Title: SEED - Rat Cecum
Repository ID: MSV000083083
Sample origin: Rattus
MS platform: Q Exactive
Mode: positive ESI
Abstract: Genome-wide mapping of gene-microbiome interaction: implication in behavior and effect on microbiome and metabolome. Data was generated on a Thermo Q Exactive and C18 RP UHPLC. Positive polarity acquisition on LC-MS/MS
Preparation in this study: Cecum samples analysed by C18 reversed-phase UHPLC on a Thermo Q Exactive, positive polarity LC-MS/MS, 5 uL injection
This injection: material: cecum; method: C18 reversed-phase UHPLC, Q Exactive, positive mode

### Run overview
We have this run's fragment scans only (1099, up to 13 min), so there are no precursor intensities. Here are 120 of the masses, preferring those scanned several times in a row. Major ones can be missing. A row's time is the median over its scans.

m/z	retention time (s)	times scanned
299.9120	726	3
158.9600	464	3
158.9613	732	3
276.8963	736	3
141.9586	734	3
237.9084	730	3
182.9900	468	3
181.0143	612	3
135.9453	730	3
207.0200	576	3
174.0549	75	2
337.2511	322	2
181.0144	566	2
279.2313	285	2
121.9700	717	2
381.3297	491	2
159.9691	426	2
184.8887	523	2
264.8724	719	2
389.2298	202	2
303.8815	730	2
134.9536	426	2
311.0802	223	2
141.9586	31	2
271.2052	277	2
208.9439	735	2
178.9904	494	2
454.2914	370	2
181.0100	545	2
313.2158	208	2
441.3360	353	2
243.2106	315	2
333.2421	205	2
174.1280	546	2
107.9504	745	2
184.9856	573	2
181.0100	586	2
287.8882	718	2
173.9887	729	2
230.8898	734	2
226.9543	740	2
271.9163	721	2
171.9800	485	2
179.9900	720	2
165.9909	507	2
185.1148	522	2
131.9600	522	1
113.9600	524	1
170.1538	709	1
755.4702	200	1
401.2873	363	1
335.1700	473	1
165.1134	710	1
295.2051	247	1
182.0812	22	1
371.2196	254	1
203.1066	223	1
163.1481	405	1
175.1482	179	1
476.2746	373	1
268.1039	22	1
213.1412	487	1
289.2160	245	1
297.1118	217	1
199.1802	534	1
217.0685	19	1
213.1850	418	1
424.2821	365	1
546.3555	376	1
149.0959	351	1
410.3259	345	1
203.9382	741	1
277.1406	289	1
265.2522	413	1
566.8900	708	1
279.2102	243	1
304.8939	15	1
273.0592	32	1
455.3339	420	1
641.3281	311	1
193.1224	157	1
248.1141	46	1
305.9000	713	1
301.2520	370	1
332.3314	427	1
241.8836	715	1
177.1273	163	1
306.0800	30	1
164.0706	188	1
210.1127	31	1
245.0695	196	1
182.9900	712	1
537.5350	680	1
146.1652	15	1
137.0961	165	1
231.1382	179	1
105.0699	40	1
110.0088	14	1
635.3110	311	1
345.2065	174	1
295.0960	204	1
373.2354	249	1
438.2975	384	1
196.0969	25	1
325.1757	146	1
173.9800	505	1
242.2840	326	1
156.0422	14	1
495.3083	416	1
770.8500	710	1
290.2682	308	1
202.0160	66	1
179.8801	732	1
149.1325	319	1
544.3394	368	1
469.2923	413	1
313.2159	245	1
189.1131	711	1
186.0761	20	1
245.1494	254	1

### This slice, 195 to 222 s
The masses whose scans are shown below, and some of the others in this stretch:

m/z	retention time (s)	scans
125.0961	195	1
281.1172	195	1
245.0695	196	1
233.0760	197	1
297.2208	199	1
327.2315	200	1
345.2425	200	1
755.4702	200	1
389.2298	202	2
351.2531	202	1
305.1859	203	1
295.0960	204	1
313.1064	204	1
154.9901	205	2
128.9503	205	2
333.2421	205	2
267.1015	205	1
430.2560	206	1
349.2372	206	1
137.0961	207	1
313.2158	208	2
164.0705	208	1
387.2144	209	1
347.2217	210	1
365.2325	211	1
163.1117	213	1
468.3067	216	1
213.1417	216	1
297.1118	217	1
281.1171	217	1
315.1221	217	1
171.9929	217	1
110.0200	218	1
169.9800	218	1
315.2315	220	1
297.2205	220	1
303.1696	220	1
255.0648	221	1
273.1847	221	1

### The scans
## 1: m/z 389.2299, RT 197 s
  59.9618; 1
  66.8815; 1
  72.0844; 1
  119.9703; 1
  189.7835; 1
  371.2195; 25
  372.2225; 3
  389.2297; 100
Losses from the precursor: H2O to 371.2195. [M+Na]+ of C21H34O5; best candidate, uncertain: Arbaprostil, CCCCCC(C)(O)C=CC1C(O)CC(=O)C1CC=CCCCC(=O)O. Estimated probability 0.55. Class: Fatty Acyls.
Candidates for C21H34O5 [M+Na]+, with the chance of each: Arbaprostil, CCCCCC(C)(O)C=CC1C(O)CC(=O)C1CC=CCCCC(=O)O 0.55; 15(R)-15-methyl Prostaglandin D2, CCCCCC(C)(O)C=CC1C(=O)CC(O)C1CC=CCCCC(=O)O 0.08; CCCCC(C)C(O)C=CC1C(O)CC(=O)C1CC=CCCCC(=O)O 0.05; not listed 0.32

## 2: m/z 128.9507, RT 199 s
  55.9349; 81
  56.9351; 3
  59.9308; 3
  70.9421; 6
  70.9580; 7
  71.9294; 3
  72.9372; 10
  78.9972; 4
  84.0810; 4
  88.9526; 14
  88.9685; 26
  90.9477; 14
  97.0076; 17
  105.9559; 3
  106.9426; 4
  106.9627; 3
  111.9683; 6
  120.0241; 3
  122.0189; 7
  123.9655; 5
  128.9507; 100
Likely inorganic or metal-containing ion. Estimated probability 0.80.

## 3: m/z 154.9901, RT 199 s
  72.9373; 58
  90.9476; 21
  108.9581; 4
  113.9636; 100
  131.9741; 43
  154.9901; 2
Likely inorganic or metal-containing ion. Estimated probability 0.80.

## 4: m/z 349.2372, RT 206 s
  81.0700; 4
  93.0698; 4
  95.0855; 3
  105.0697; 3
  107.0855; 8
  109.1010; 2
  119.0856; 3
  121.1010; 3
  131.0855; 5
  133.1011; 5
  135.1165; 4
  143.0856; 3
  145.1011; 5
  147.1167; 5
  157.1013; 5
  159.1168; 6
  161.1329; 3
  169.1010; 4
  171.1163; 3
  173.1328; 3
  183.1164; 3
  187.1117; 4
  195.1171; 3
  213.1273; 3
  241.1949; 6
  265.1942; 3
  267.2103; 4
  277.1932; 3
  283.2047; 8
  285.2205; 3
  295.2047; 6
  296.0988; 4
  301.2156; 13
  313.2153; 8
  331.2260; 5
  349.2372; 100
Losses from the precursor: H2O to 331.2260, 2 H2O to 313.2153, 3 H2O to 295.2047, CH2O2 + H2O to 285.2205. [M+H]+ of C21H32O4; best candidate, uncertain: Alfadolone, CC12CC(=O)C3C(CCC4CC(O)CCC43C)C1CCC2C(=O)CO. Estimated probability 0.61. Class: Steroids and steroid derivatives.
Candidates for C21H32O4 [M+H]+, with the chance of each: Alfadolone, CC12CC(=O)C3C(CCC4CC(O)CCC43C)C1CCC2C(=O)CO 0.61; CC(=O)C1(O)CCC2C3CCC4CC(O)CCC4(C)C3C(=O)CC21C 0.07; CC12CCCCC1CCC1C2C2CC3(C(O)O2)C(C(=O)CO)CCC13 0.05; CC12CCC(O)CC1CCC1C2C(=O)CC2(C)C1CCC(=O)C2(C)O 0.04; not listed 0.23

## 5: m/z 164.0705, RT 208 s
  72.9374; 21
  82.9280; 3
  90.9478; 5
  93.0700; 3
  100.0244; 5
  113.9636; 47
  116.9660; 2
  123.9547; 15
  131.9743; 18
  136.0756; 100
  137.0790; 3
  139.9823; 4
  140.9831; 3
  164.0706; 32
Losses from the precursor: CO to 136.0756. Composition C9H10NO2+; not identified further. A better scan would help confirm this.

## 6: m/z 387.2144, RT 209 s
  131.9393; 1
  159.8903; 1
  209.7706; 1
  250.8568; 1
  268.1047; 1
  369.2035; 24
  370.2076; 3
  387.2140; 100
Losses from the precursor: H2O to 369.2035. Tentative composition C21H32NaO5+. Estimated probability 0.86.
Candidates for C21H32O5 [M+Na]+, with the chance of each: CCC=CCC(O)C=CC1C(O)CC2OC(=CCCCCC(=O)O)CC21 0.11; brassicicene F, COCC1(O)CCC2C1=CC1C(=C(C(C)C)C(=O)C1(C)O)CC(O)C2C 0.04; not listed 0.85

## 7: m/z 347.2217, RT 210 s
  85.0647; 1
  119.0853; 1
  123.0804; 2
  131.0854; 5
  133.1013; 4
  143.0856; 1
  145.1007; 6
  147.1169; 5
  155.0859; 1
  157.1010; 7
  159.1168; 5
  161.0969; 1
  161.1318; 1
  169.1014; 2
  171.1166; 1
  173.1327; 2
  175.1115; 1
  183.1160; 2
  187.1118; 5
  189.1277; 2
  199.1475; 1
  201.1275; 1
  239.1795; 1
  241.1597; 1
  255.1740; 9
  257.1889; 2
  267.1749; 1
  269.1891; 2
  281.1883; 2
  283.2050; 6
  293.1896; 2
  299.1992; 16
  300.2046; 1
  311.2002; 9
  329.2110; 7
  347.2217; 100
Losses from the precursor: H2O to 329.2110, 2 H2O to 311.2002, 3 H2O to 293.1896, CH2O2 + H2O to 283.2050. Composition C21H31O4+; not identified further. Estimated probability 0.99.

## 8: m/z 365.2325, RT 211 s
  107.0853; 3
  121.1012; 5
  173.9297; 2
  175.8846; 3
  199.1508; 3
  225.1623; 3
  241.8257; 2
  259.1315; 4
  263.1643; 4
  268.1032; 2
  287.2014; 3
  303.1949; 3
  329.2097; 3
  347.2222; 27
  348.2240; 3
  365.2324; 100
Losses from the precursor: H2O to 347.2222. Ion C21H33O5+, likely [M+H]+ of C21H32O5; structure open. Estimated probability 0.81.
Candidates for C21H32O5 [M+H]+, with the chance of each: Tetrahydrocortisone, CC12CCC(O)CC1CCC1C2C(=O)CC2(C)C1CCC2(O)C(=O)CO 0.34; not listed 0.66

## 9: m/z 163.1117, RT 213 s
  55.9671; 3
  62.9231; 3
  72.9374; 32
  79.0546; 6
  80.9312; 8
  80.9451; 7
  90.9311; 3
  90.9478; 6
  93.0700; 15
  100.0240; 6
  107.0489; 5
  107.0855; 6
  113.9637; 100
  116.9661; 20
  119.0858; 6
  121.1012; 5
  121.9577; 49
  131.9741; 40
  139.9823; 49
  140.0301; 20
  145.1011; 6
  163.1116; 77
Composition C11H15O+; not identified further. A better scan would help confirm this. Much of the strong signal is not assigned to this ion.

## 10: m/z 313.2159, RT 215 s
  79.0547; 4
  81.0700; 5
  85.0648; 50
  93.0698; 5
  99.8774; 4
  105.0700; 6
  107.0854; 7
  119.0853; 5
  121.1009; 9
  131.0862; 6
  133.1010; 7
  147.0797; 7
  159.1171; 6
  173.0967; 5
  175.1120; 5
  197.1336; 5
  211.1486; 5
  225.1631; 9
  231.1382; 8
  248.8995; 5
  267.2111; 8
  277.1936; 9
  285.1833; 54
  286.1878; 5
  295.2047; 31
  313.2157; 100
Appears at about the same time as scan 4, and together they fit one molecule, C21H32O4, as [M+H]+ there and [M+H-2H2O]+ here. The ion is then C21H29O2+.
Candidates for C21H28O2 [M+H]+, with the chance of each: dydrogesterone, CC(=O)C1CCC2C3C=CC4=CC(=O)CCC4(C)C3CCC12C 0.37; CC(=O)C1CCC2C3C(=O)C=C4C=CCCC4(C)C3CCC12C 0.15; CC(=O)C1CCC2C3CC=C4C=CCCC4(C)C3C(=O)CC12C 0.12; CC(=O)C1CCC2C3CC(=O)C4=CC=CCC4(C)C3CCC12C 0.07; CC(=O)C1CCC2C3C=CC4=CCC(=O)CC4(C)C3CCC12C 0.04; not listed 0.25

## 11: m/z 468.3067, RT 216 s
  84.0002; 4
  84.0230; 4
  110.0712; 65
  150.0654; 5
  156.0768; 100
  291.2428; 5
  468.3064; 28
Tentative composition C24H42N3O6+. Estimated probability 0.89. Class: Carboxylic acids and derivatives.
Candidates for C24H41N3O6 [M+H]+, with the chance of each: CCCCCCCCC1OOC(CCCCCCCC(=O)NC(Cc2cnc[nH]2)C(=O)O)O1 (in silico) 0.11; not listed 0.89

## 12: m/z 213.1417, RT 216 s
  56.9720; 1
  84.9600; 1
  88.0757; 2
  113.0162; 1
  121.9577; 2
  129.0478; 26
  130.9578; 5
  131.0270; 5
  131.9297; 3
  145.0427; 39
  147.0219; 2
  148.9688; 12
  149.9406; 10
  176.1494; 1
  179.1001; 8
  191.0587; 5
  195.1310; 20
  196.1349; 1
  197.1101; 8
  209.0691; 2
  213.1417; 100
Likely inorganic or metal-containing ion. A better scan would help confirm this. Estimated probability 0.78.

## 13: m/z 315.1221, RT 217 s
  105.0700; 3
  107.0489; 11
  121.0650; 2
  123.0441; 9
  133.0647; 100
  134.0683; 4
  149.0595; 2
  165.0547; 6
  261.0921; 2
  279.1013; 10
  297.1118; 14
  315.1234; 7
Losses from the precursor: H2O to 297.1118. Ion C18H19O5+, likely [M+H]+ of C18H18O5; structure open. Estimated probability 0.99. Class: Furanoid lignans.
Candidates for C18H18O5 [M+H]+, with the chance of each: 5-Hydroxyenterolactone, O=C1OCC(Cc2cccc(O)c2)C1Cc1cc(O)cc(O)c1 0.26; 4'-Hydroxyenterolactone, O=C1OCC(Cc2ccc(O)c(O)c2)C1Cc1cccc(O)c1 0.10; 4-Hydroxyenterolactone, O=C1OCC(Cc2cccc(O)c2)C1Cc1ccc(O)c(O)c1 0.08; 6'-Hydroxyenterolactone, O=C1OCC(Cc2cc(O)ccc2O)C1Cc1cccc(O)c1 0.04; 6-Hydroxyenterolactone, O=C1OCC(Cc2cccc(O)c2)C1Cc1cc(O)ccc1O 0.04; not listed 0.48

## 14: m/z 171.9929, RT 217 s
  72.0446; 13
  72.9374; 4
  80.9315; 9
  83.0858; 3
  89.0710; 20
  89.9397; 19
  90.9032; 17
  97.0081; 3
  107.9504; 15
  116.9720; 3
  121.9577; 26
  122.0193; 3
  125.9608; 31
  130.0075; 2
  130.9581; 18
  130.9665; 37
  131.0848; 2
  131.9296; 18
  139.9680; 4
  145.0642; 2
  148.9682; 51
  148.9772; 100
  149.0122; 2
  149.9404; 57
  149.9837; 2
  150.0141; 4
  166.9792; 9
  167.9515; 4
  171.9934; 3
Likely inorganic or metal-containing ion. A better scan would help confirm this. Estimated probability 0.78.

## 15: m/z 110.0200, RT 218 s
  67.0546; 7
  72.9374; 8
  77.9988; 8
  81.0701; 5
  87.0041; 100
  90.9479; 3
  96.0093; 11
Likely inorganic or metal-containing ion. A better scan would help confirm this. Estimated probability 0.90.

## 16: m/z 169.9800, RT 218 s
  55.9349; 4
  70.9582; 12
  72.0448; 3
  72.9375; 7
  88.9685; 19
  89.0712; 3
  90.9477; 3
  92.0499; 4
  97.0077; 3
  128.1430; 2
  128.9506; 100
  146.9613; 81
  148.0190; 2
Likely inorganic or metal-containing ion. Estimated probability 0.80.

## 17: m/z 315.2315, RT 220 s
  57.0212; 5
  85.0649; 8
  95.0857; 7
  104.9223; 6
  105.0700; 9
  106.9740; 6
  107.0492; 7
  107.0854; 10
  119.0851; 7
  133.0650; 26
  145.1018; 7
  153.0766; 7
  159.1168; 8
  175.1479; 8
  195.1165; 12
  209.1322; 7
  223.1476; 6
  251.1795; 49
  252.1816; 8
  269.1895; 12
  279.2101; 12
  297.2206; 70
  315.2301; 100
Losses from the precursor: H2O to 297.2206, 2 H2O to 279.2101, C2H6O to 269.1895. Composition C21H31O2+; not identified further. A better scan would help confirm this. Estimated probability 0.96.

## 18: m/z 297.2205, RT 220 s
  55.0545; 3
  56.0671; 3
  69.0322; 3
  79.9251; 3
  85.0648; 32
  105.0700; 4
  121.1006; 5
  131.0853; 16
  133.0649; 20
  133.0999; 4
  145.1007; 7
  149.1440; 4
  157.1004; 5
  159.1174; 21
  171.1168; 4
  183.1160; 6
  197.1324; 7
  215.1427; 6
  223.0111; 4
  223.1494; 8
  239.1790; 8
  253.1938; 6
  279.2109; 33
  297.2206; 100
Losses from the precursor: H2O to 279.2109. Tentative composition C21H29O+. Estimated probability 0.84.
Candidates, with the chance of each: 7-Dehydropregnenolone, CC(=O)C1CCC2C3=CC=C4CC(O)CCC4(C)C3CCC12C as [M+H-H2O]+ 0.30; CC(=O)C1CCC2C3=CC=C4C=CCCC4(C)C3CCC12C as [M+H]+ 0.12; CC(=O)C1CCC2C3=CC=C4CCCC(O)C4(C)C3CCC12C as [M+H-H2O]+ 0.04; not listed 0.54

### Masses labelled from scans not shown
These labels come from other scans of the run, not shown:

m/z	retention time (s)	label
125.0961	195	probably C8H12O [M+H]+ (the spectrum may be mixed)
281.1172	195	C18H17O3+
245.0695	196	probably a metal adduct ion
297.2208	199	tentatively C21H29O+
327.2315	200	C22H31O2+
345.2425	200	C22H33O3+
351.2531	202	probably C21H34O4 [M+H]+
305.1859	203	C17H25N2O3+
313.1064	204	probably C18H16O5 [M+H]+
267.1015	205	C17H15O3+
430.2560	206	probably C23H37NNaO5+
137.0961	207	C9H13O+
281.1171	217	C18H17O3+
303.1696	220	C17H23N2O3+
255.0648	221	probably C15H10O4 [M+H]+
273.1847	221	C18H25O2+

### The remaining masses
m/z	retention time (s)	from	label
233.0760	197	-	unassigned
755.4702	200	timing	probably [2M+Na]+ of the molecule that gives 389.2298 (tentatively Arbaprostil)
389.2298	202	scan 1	tentatively Arbaprostil, C21H34O5 [M+Na]+
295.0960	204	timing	probably [M+H-H2O]+ of the molecule that gives 313.1064 (C18H16O5)
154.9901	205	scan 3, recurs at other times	probably an inorganic or metal-containing ion (perhaps background, or a peak's tail)
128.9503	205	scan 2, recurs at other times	probably an inorganic or metal-containing ion (perhaps background, or a peak's tail)
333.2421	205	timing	probably [M+H-H2O]+ of the molecule that gives 351.2531 (C21H34O4)
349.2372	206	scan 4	tentatively Alfadolone, C21H32O4 [M+H]+
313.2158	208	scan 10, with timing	probably [M+H-2H2O]+ of the molecule that gives 349.2372 (tentatively Alfadolone)
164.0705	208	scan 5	probably C9H10NO2+
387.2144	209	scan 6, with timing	probably [M+Na]+ of the molecule that gives 365.2325 (C21H32O5)
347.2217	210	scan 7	C21H31O4+
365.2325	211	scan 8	probably C21H32O5 [M+H]+
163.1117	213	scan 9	probably C11H15O+ (the spectrum may be mixed)
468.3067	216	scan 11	tentatively C24H42N3O6+
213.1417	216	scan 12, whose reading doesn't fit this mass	unassigned
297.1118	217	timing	probably [M+H-H2O]+ of the molecule that gives 315.1221 (C18H18O5)
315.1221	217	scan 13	probably C18H18O5 [M+H]+
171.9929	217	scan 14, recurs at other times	probably an inorganic or metal-containing ion (perhaps background, or a peak's tail)
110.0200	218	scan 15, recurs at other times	probably an inorganic or metal-containing ion (perhaps background, or a peak's tail)
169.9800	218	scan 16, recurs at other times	probably an inorganic or metal-containing ion (perhaps background, or a peak's tail)
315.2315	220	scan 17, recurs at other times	probably C21H31O2+ (perhaps background, or a peak's tail)
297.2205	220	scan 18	tentatively C21H29O+

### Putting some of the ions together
- At 202 s, 2 masses probably come from one molecule, tentatively Arbaprostil (C21H34O5): 389.2298 [M+Na]+ and 755.4702 [2M+Na]+.
- At 202 s, 2 masses probably come from one molecule, C21H34O4: 351.2531 [M+H]+ and 333.2421 [M+H-H2O]+.
- At 204 s, 2 masses probably come from one molecule, C18H16O5: 313.1064 [M+H]+ and 295.0960 [M+H-H2O]+.
- At 206 s, 2 masses probably come from one molecule, tentatively Alfadolone (C21H32O4): 349.2372 [M+H]+ and 313.2158 [M+H-2H2O]+.
- At 211 s, 2 masses probably come from one molecule, C21H32O5: 365.2325 [M+H]+ and 387.2144 [M+Na]+.
- At 217 s, 2 masses probably come from one molecule, C18H18O5: 315.1221 [M+H]+ and 297.1118 [M+H-H2O]+.